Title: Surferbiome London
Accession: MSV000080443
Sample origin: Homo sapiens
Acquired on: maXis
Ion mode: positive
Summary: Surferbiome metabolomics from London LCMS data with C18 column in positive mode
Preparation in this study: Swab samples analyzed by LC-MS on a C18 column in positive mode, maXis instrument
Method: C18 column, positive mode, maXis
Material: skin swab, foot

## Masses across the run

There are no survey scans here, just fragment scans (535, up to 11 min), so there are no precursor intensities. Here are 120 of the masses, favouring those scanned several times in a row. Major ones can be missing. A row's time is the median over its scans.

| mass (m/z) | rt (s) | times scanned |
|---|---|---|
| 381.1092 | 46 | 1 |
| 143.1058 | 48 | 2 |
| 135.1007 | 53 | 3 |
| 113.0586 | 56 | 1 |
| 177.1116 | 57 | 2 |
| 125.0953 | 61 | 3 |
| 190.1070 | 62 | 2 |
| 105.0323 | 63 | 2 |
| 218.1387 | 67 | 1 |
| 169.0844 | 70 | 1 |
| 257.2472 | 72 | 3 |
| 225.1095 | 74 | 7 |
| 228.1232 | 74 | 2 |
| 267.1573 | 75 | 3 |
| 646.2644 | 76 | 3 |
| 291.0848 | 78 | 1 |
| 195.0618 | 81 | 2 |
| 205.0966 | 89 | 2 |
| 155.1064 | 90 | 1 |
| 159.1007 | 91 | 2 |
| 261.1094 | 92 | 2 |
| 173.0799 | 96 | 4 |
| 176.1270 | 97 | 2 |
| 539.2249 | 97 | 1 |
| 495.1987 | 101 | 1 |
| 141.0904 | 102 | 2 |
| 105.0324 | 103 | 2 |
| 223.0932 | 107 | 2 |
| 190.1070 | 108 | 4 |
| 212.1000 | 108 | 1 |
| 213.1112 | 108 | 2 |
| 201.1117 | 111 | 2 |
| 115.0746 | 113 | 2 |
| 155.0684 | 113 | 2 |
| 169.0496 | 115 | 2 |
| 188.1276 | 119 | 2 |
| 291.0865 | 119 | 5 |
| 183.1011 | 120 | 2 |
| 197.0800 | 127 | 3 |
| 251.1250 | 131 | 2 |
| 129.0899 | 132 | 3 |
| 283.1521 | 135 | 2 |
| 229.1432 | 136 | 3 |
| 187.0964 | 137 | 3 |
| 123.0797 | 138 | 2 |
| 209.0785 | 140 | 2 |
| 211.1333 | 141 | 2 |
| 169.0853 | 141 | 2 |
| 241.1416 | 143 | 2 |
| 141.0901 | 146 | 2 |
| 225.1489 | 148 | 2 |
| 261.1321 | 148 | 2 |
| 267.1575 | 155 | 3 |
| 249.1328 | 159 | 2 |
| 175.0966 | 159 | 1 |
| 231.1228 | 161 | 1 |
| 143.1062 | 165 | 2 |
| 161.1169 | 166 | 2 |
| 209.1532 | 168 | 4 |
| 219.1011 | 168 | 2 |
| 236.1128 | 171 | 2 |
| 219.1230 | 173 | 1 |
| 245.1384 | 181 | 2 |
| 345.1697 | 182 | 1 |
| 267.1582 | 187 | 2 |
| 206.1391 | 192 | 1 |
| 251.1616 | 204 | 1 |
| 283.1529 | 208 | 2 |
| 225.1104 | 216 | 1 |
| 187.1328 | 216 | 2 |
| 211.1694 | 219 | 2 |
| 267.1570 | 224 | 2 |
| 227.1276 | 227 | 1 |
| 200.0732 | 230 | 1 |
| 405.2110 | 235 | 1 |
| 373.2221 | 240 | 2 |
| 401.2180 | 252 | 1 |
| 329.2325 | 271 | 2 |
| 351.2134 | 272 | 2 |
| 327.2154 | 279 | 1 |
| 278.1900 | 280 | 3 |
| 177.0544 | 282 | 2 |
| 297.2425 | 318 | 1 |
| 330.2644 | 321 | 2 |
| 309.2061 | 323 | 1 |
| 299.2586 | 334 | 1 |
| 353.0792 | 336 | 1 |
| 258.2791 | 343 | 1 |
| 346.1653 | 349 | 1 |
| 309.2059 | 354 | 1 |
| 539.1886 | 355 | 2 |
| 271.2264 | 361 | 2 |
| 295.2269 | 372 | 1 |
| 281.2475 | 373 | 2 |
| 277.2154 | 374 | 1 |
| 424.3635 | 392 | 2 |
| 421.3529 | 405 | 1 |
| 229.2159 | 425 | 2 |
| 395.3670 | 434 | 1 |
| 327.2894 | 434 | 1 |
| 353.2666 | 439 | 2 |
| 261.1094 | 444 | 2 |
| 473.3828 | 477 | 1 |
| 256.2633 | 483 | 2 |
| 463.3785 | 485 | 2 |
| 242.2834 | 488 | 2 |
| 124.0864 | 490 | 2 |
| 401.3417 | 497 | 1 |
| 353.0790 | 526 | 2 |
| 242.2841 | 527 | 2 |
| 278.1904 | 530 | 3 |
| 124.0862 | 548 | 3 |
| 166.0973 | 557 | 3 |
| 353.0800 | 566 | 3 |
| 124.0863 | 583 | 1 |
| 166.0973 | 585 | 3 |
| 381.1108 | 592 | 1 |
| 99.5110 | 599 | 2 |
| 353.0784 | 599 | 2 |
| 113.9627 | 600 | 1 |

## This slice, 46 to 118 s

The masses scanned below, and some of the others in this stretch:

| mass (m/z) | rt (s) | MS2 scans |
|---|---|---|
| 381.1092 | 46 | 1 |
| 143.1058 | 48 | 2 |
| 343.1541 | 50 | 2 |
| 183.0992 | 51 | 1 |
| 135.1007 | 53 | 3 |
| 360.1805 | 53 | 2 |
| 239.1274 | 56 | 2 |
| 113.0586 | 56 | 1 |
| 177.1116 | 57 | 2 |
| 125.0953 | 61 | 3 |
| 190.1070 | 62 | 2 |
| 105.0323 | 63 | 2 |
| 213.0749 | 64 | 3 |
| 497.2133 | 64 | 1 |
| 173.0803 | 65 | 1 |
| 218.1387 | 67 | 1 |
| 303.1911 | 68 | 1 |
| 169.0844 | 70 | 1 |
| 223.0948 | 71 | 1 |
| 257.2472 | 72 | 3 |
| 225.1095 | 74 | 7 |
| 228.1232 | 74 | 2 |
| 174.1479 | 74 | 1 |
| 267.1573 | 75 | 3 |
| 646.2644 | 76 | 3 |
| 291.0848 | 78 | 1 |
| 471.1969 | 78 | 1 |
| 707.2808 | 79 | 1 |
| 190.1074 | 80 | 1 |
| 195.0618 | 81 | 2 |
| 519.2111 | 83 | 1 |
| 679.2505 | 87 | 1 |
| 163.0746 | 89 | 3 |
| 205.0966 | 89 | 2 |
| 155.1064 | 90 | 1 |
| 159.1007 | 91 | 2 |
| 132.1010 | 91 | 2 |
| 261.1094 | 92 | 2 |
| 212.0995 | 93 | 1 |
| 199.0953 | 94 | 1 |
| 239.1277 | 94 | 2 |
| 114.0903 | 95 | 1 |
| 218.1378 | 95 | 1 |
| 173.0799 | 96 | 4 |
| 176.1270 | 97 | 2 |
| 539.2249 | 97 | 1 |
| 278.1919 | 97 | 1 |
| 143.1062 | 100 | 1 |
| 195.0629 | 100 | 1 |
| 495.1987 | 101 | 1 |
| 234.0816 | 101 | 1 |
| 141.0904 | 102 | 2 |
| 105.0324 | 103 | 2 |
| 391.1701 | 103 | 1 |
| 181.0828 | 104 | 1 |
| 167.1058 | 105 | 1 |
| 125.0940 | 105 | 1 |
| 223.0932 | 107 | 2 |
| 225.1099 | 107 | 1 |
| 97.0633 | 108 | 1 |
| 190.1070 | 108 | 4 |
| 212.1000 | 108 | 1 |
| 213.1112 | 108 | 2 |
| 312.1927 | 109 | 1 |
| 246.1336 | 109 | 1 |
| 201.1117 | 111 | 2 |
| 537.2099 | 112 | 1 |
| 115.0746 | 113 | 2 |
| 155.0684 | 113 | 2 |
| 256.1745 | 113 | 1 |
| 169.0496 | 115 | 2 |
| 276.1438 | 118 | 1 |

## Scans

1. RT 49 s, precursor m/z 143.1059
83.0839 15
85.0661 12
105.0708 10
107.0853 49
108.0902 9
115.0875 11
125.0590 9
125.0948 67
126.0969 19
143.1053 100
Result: Ion formula C8H15O2+; adduct and structure open. A better scan would help confirm this.

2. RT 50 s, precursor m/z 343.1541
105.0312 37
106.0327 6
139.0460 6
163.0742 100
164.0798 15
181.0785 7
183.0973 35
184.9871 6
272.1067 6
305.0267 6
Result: Likely Di(propylene glycol) dibenzoate, CC(COCC(C)OC(=O)c1ccccc1)OC(=O)c1ccccc1 or a close isomer (C20H22O5, [M+H]+). Likely class: Benzene and substituted derivatives.
Assigned peaks: 163.0742: C10H11O2+ loss of C10H12O3
Chance of each structure for C20H22O5 [M+H]+: Di(propylene glycol) dibenzoate, CC(COCC(C)OC(=O)c1ccccc1)OC(=O)c1ccccc1, p=0.43 | 3-(3-benzoyloxypropoxy)propyl benzoate, O=C(OCCCOCCCOC(=O)c1ccccc1)c1ccccc1, p=0.07 | 2-(2-benzoyloxypropoxy)propyl benzoate, CC(COC(=O)c1ccccc1)OCC(C)OC(=O)c1ccccc1, p=0.06 | something else, p=0.44

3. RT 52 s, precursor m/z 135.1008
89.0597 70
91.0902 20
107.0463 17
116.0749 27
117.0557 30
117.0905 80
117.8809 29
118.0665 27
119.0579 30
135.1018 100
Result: Best ion formula, uncertain: C6H15O3+. A better scan would help confirm this.

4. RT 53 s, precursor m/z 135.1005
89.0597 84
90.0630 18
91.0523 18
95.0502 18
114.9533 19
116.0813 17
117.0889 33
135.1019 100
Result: Losses from the precursor: H2O to 117.0889. By mass alone: 89.0597 C4H9O2+. Often a marker: 89.0597 (polyethylene glycol unit); isomers are possible. No formula scored well. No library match.

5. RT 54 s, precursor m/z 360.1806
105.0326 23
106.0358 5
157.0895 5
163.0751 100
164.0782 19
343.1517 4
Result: Ion formula C20H26NO5+; adduct and structure open. A better scan would help confirm this.
Assigned peaks: 343.1517: C20H23O5+ loss of NH3 | 163.0751: C10H11O2+ loss of C10H15NO3 | 105.0326: C7H5O+

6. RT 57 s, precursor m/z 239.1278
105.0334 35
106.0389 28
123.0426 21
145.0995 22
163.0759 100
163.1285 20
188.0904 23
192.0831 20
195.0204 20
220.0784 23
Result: Ion formula C13H19O4+; adduct and structure open. A better scan would help confirm this. Much of the strong signal is not assigned to this ion.

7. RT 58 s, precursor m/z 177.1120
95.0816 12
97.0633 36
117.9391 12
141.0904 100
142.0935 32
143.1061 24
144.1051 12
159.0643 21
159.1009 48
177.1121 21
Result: Ion formula C8H17O4+; adduct and structure open.

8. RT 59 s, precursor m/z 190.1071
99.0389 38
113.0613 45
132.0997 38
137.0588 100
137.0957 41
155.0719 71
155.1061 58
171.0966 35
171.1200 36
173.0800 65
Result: Ion formula C8H16NO4+; adduct and structure open. Much of the strong signal is not assigned to this ion.

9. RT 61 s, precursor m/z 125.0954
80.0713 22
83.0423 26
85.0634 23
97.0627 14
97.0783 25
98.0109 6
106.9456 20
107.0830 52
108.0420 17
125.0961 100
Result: Ion formula C8H13O+; adduct and structure open. A better scan would help confirm this.

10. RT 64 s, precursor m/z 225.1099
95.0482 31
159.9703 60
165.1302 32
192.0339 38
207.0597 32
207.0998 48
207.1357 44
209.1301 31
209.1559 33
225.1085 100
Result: No formula scored well. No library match.

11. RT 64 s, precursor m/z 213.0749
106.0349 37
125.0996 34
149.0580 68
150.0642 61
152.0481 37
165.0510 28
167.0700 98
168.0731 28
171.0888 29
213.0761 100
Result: Best ion formula, uncertain: C10H13O5+. A better scan would help confirm this. Much of the strong signal is not assigned to this ion.

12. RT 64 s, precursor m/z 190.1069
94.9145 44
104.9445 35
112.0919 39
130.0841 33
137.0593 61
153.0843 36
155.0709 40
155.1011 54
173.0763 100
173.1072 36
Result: Best ion formula, uncertain: C8H16NO4+. A better scan would help confirm this. Much of the strong signal is not assigned to this ion.

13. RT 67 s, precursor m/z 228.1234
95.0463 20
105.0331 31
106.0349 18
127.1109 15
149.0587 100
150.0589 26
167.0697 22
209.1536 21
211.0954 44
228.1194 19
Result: Ion formula C11H18NO4+; adduct and structure open.
Assigned peaks: 228.1194: precursor | 211.0954: C11H15O4+ loss of NH3 | 167.0697: C9H11O3+ loss of C2H7NO | 149.0587: C9H9O2+ | 127.1109: C8H15O+ loss of C3H3NO3 | 105.0331: C7H5O+

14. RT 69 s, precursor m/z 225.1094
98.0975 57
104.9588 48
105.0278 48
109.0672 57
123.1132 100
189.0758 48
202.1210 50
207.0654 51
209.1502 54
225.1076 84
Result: Best ion formula, uncertain: C10H18NaO4+. The call may need more than this one scan. Much of the strong signal is not assigned to this ion.

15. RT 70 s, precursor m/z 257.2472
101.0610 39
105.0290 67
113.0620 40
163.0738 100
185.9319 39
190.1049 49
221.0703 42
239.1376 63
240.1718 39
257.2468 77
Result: Best ion formula, uncertain: C16H33O2+. A better scan would help confirm this. Much of the strong signal is not assigned to this ion.

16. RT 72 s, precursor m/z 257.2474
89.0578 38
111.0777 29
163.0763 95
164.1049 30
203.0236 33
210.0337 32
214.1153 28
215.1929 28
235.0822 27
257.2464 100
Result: Best ion formula, uncertain: C16H33O2+. A better scan would help confirm this. Much of the strong signal is not assigned to this ion.

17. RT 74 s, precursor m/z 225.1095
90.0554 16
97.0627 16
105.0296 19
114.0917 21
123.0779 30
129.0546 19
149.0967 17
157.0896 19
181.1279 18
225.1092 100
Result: Best ion formula, uncertain: C10H18NaO4+.

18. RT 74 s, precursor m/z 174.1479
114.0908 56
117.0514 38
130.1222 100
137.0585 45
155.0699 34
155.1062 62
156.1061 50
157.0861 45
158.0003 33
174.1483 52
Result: No formula scored well. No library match.

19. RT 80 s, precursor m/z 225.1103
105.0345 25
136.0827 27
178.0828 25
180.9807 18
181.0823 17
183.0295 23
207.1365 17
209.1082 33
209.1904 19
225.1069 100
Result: No formula scored well. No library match.

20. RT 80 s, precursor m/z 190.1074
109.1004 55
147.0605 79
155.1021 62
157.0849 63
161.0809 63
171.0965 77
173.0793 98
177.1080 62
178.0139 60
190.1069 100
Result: Best ion formula, uncertain: C8H16NO4+. Much of the strong signal is not assigned to this ion.

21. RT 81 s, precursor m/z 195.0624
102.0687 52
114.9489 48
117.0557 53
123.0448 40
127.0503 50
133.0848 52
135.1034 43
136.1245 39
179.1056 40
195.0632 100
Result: Best ion formula, uncertain: C8H12NaO4+. This ion alone may not settle the call. Much of the strong signal is not assigned to this ion.

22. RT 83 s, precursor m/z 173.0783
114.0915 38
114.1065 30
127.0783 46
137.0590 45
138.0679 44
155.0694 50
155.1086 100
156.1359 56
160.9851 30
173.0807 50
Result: Best ion formula, uncertain: C6H14NaO4+. The call may need more than this one scan. Much of the strong signal is not assigned to this ion.

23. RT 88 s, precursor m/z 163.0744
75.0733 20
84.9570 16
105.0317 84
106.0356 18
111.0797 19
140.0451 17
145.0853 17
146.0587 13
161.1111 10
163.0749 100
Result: Ion formula C10H11O2+; adduct and structure open. A better scan would help confirm this. Much of the strong signal is not assigned to this ion.

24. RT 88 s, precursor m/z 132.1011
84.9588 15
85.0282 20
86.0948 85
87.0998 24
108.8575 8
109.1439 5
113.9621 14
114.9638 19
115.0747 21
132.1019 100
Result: Losses from the precursor: NH3 to 115.0747, CH2O2 to 86.0948. No formula scored well. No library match.

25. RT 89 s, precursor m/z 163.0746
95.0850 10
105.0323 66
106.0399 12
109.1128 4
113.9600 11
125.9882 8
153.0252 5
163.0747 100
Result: Ion formula C10H11O2+; adduct and structure open. Possibly formed in the source.
Assigned peaks: 163.0747: precursor | 106.0399: C7H6O+• | 105.0323: C7H5O+ loss of C3H6O

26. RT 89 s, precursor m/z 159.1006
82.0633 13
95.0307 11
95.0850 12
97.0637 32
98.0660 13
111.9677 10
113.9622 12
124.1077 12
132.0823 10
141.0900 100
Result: Best ion formula, uncertain: C8H15O3+. A better scan would help confirm this.
Assigned peaks: 141.0900: C8H13O2+ loss of H2O | 97.0637: C6H9O+ loss of C2H6O2 | 95.0850: C7H11+ loss of CH2O2 + H2O

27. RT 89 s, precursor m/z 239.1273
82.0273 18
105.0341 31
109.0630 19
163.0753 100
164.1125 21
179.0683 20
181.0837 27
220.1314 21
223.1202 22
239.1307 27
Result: Ion formula C13H19O4+; adduct and structure open. A better scan would help confirm this. Much of the strong signal is not assigned to this ion.

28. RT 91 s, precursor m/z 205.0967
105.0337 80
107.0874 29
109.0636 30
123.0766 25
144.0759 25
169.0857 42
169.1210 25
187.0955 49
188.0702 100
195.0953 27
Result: Best ion formula, uncertain: C11H13N2O2+. Much of the strong signal is not assigned to this ion.

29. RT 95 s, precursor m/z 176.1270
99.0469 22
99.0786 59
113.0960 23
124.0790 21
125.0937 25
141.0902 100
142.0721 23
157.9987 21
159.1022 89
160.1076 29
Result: Ion formula C8H18NO3+; adduct and structure open. A better scan would help confirm this. Much of the strong signal is not assigned to this ion.

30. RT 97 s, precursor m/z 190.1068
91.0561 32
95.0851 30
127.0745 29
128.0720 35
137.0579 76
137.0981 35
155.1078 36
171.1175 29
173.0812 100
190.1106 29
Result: Ion formula C8H16NO4+; adduct and structure open. A better scan would help confirm this. Much of the strong signal is not assigned to this ion.

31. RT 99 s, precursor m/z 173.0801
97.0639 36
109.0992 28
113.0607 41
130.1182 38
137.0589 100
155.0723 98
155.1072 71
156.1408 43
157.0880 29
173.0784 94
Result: Losses from the precursor: 2 H2O to 137.0589. No formula scored well. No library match.

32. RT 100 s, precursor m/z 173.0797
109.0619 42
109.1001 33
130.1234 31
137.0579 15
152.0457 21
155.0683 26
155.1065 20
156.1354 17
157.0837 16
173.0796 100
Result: Losses from the precursor: H2O to 155.0683, 2 H2O to 137.0579, CH2O2 + H2O to 109.0619. No formula scored well. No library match.

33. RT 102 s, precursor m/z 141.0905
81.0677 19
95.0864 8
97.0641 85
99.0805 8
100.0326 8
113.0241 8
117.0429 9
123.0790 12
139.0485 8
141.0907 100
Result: Best ion formula, uncertain: C8H13O2+.
Assigned peaks: 141.0907: precursor | 123.0790: C8H11O+ loss of H2O | 99.0805: C6H11O+ loss of C2H2O | 97.0641: C6H9O+ loss of C2H4O
Chance of each structure for C8H12O2 [M+H]+: Dimedone, CC1(C)CC(=O)CC(=O)C1, p=0.10 | something else, p=0.90

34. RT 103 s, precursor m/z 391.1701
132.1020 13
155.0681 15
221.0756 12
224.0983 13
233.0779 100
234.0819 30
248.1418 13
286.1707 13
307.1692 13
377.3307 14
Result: By mass alone: 132.1020 C6H14NO2+. No formula scored well. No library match.

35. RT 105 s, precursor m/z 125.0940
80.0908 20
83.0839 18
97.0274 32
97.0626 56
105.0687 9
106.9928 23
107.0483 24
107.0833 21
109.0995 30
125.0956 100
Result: Losses from the precursor: H2O to 107.0833, C2H4 to 97.0626, C2H2O to 83.0839. No formula scored well. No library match.

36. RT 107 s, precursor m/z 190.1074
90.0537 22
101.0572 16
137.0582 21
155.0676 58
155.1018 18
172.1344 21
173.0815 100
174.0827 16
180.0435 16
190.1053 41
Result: Best ion formula, uncertain: C8H16NO4+.

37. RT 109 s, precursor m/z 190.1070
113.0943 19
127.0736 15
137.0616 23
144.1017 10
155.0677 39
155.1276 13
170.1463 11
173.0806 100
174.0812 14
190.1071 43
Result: Ion formula C8H16NO4+; adduct and structure open.

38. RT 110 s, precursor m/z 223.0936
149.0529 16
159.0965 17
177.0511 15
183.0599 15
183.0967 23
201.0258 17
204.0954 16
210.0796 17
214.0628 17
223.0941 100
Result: Best ion formula, uncertain: C10H16NaO4+. A better scan would help confirm this. Much of the strong signal is not assigned to this ion.

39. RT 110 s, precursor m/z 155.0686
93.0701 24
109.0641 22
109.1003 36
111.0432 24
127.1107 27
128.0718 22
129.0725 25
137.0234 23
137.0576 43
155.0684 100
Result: Losses from the precursor: H2O to 137.0576. By mass alone: 93.0701 C7H9+. No formula scored well. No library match.

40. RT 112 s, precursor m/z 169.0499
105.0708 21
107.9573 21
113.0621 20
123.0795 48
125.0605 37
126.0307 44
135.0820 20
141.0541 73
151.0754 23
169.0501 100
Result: Likely formula C8H8O4 ([M+H]+, ion C8H9O4+).

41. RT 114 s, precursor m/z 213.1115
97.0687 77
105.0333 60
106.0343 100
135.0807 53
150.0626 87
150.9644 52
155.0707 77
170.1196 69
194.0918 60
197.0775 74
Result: Best ion formula, uncertain: C11H17O4+. A better scan would help confirm this. Much of the strong signal is not assigned to this ion.

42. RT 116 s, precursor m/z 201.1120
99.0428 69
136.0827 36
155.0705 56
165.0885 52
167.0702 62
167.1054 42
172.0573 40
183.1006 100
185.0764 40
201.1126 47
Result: Ion formula C10H17O4+; adduct and structure open. Much of the strong signal is not assigned to this ion.

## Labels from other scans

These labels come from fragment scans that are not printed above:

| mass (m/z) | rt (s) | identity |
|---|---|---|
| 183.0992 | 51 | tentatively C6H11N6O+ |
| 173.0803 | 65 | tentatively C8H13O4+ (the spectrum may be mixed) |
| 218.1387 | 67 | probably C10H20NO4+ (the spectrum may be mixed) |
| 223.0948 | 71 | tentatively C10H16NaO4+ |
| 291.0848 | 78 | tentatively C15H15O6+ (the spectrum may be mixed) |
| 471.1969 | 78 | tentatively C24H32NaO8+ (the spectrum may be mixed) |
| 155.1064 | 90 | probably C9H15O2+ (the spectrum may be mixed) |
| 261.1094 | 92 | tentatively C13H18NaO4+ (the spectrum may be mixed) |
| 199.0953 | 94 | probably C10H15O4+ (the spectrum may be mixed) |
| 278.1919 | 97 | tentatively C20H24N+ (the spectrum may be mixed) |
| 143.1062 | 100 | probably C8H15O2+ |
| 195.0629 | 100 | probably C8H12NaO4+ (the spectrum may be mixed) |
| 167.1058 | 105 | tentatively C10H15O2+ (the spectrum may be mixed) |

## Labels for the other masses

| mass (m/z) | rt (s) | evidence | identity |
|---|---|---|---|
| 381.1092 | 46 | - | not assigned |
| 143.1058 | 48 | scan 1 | probably C8H15O2+ |
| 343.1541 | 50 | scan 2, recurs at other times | likely Di(propylene glycol) dibenzoate or an isomer, C20H22O5 [M+H]+, usually a lab contaminant (perhaps background, or a peak's tail) |
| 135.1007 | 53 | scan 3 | tentatively C6H15O3+ |
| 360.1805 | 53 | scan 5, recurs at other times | probably C20H26NO5+ (perhaps background, or a peak's tail) |
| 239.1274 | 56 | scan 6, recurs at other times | probably C13H19O4+ (the spectrum may be mixed) (perhaps background, or a peak's tail) |
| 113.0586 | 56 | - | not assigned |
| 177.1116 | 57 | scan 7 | probably C8H17O4+ |
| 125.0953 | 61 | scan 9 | probably C8H13O+ |
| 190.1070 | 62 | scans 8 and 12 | probably C8H16NO4+ (the spectrum may be mixed) |
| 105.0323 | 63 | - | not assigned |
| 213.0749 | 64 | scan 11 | tentatively C10H13O5+ (the spectrum may be mixed) |
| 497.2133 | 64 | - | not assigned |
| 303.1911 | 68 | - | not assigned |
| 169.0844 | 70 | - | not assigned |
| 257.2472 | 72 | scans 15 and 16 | tentatively C16H33O2+ (the spectrum may be mixed) |
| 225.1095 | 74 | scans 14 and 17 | tentatively C10H18NaO4+ (the spectrum may be mixed) |
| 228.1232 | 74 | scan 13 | C11H18NO4+ |
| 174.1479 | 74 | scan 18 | not assigned |
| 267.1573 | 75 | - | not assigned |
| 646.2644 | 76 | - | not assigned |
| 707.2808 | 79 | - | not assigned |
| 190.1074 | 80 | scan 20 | tentatively C8H16NO4+ (the spectrum may be mixed) |
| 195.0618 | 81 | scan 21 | tentatively C8H12NaO4+ (the spectrum may be mixed) |
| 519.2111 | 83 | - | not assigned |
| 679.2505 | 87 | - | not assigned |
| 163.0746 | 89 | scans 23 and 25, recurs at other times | probably C10H11O2+ (the spectrum may be mixed) (perhaps background, or a peak's tail) |
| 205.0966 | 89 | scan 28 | tentatively C11H13N2O2+ (the spectrum may be mixed) |
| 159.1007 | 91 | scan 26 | tentatively C8H15O3+ |
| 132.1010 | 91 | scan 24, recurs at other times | not assigned (perhaps background, or a peak's tail) |
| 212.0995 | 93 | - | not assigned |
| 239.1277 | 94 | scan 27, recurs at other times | probably C13H19O4+ (the spectrum may be mixed) (perhaps background, or a peak's tail) |
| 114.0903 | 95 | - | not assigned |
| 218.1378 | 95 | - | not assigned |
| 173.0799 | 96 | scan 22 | tentatively C6H14NaO4+ (the spectrum may be mixed) |
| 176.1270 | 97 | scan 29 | probably C8H18NO3+ (the spectrum may be mixed) |
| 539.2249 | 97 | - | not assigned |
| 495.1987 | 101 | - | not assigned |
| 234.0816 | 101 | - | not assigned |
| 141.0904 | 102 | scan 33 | tentatively C8H13O2+ |
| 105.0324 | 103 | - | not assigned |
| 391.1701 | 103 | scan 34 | not assigned |
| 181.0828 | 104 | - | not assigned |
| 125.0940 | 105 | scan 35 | not assigned |
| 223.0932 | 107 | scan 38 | tentatively C10H16NaO4+ (the spectrum may be mixed) |
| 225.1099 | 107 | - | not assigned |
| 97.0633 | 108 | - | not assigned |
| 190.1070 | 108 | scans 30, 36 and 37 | probably C8H16NO4+ (the spectrum may be mixed) |
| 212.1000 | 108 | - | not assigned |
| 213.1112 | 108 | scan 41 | tentatively C11H17O4+ (the spectrum may be mixed) |
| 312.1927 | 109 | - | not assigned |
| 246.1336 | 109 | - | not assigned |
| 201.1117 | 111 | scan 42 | probably C10H17O4+ (the spectrum may be mixed) |
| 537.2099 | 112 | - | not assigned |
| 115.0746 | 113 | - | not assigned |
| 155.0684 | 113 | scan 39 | not assigned |
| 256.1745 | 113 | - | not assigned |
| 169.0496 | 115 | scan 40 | probably C8H8O4 [M+H]+ |
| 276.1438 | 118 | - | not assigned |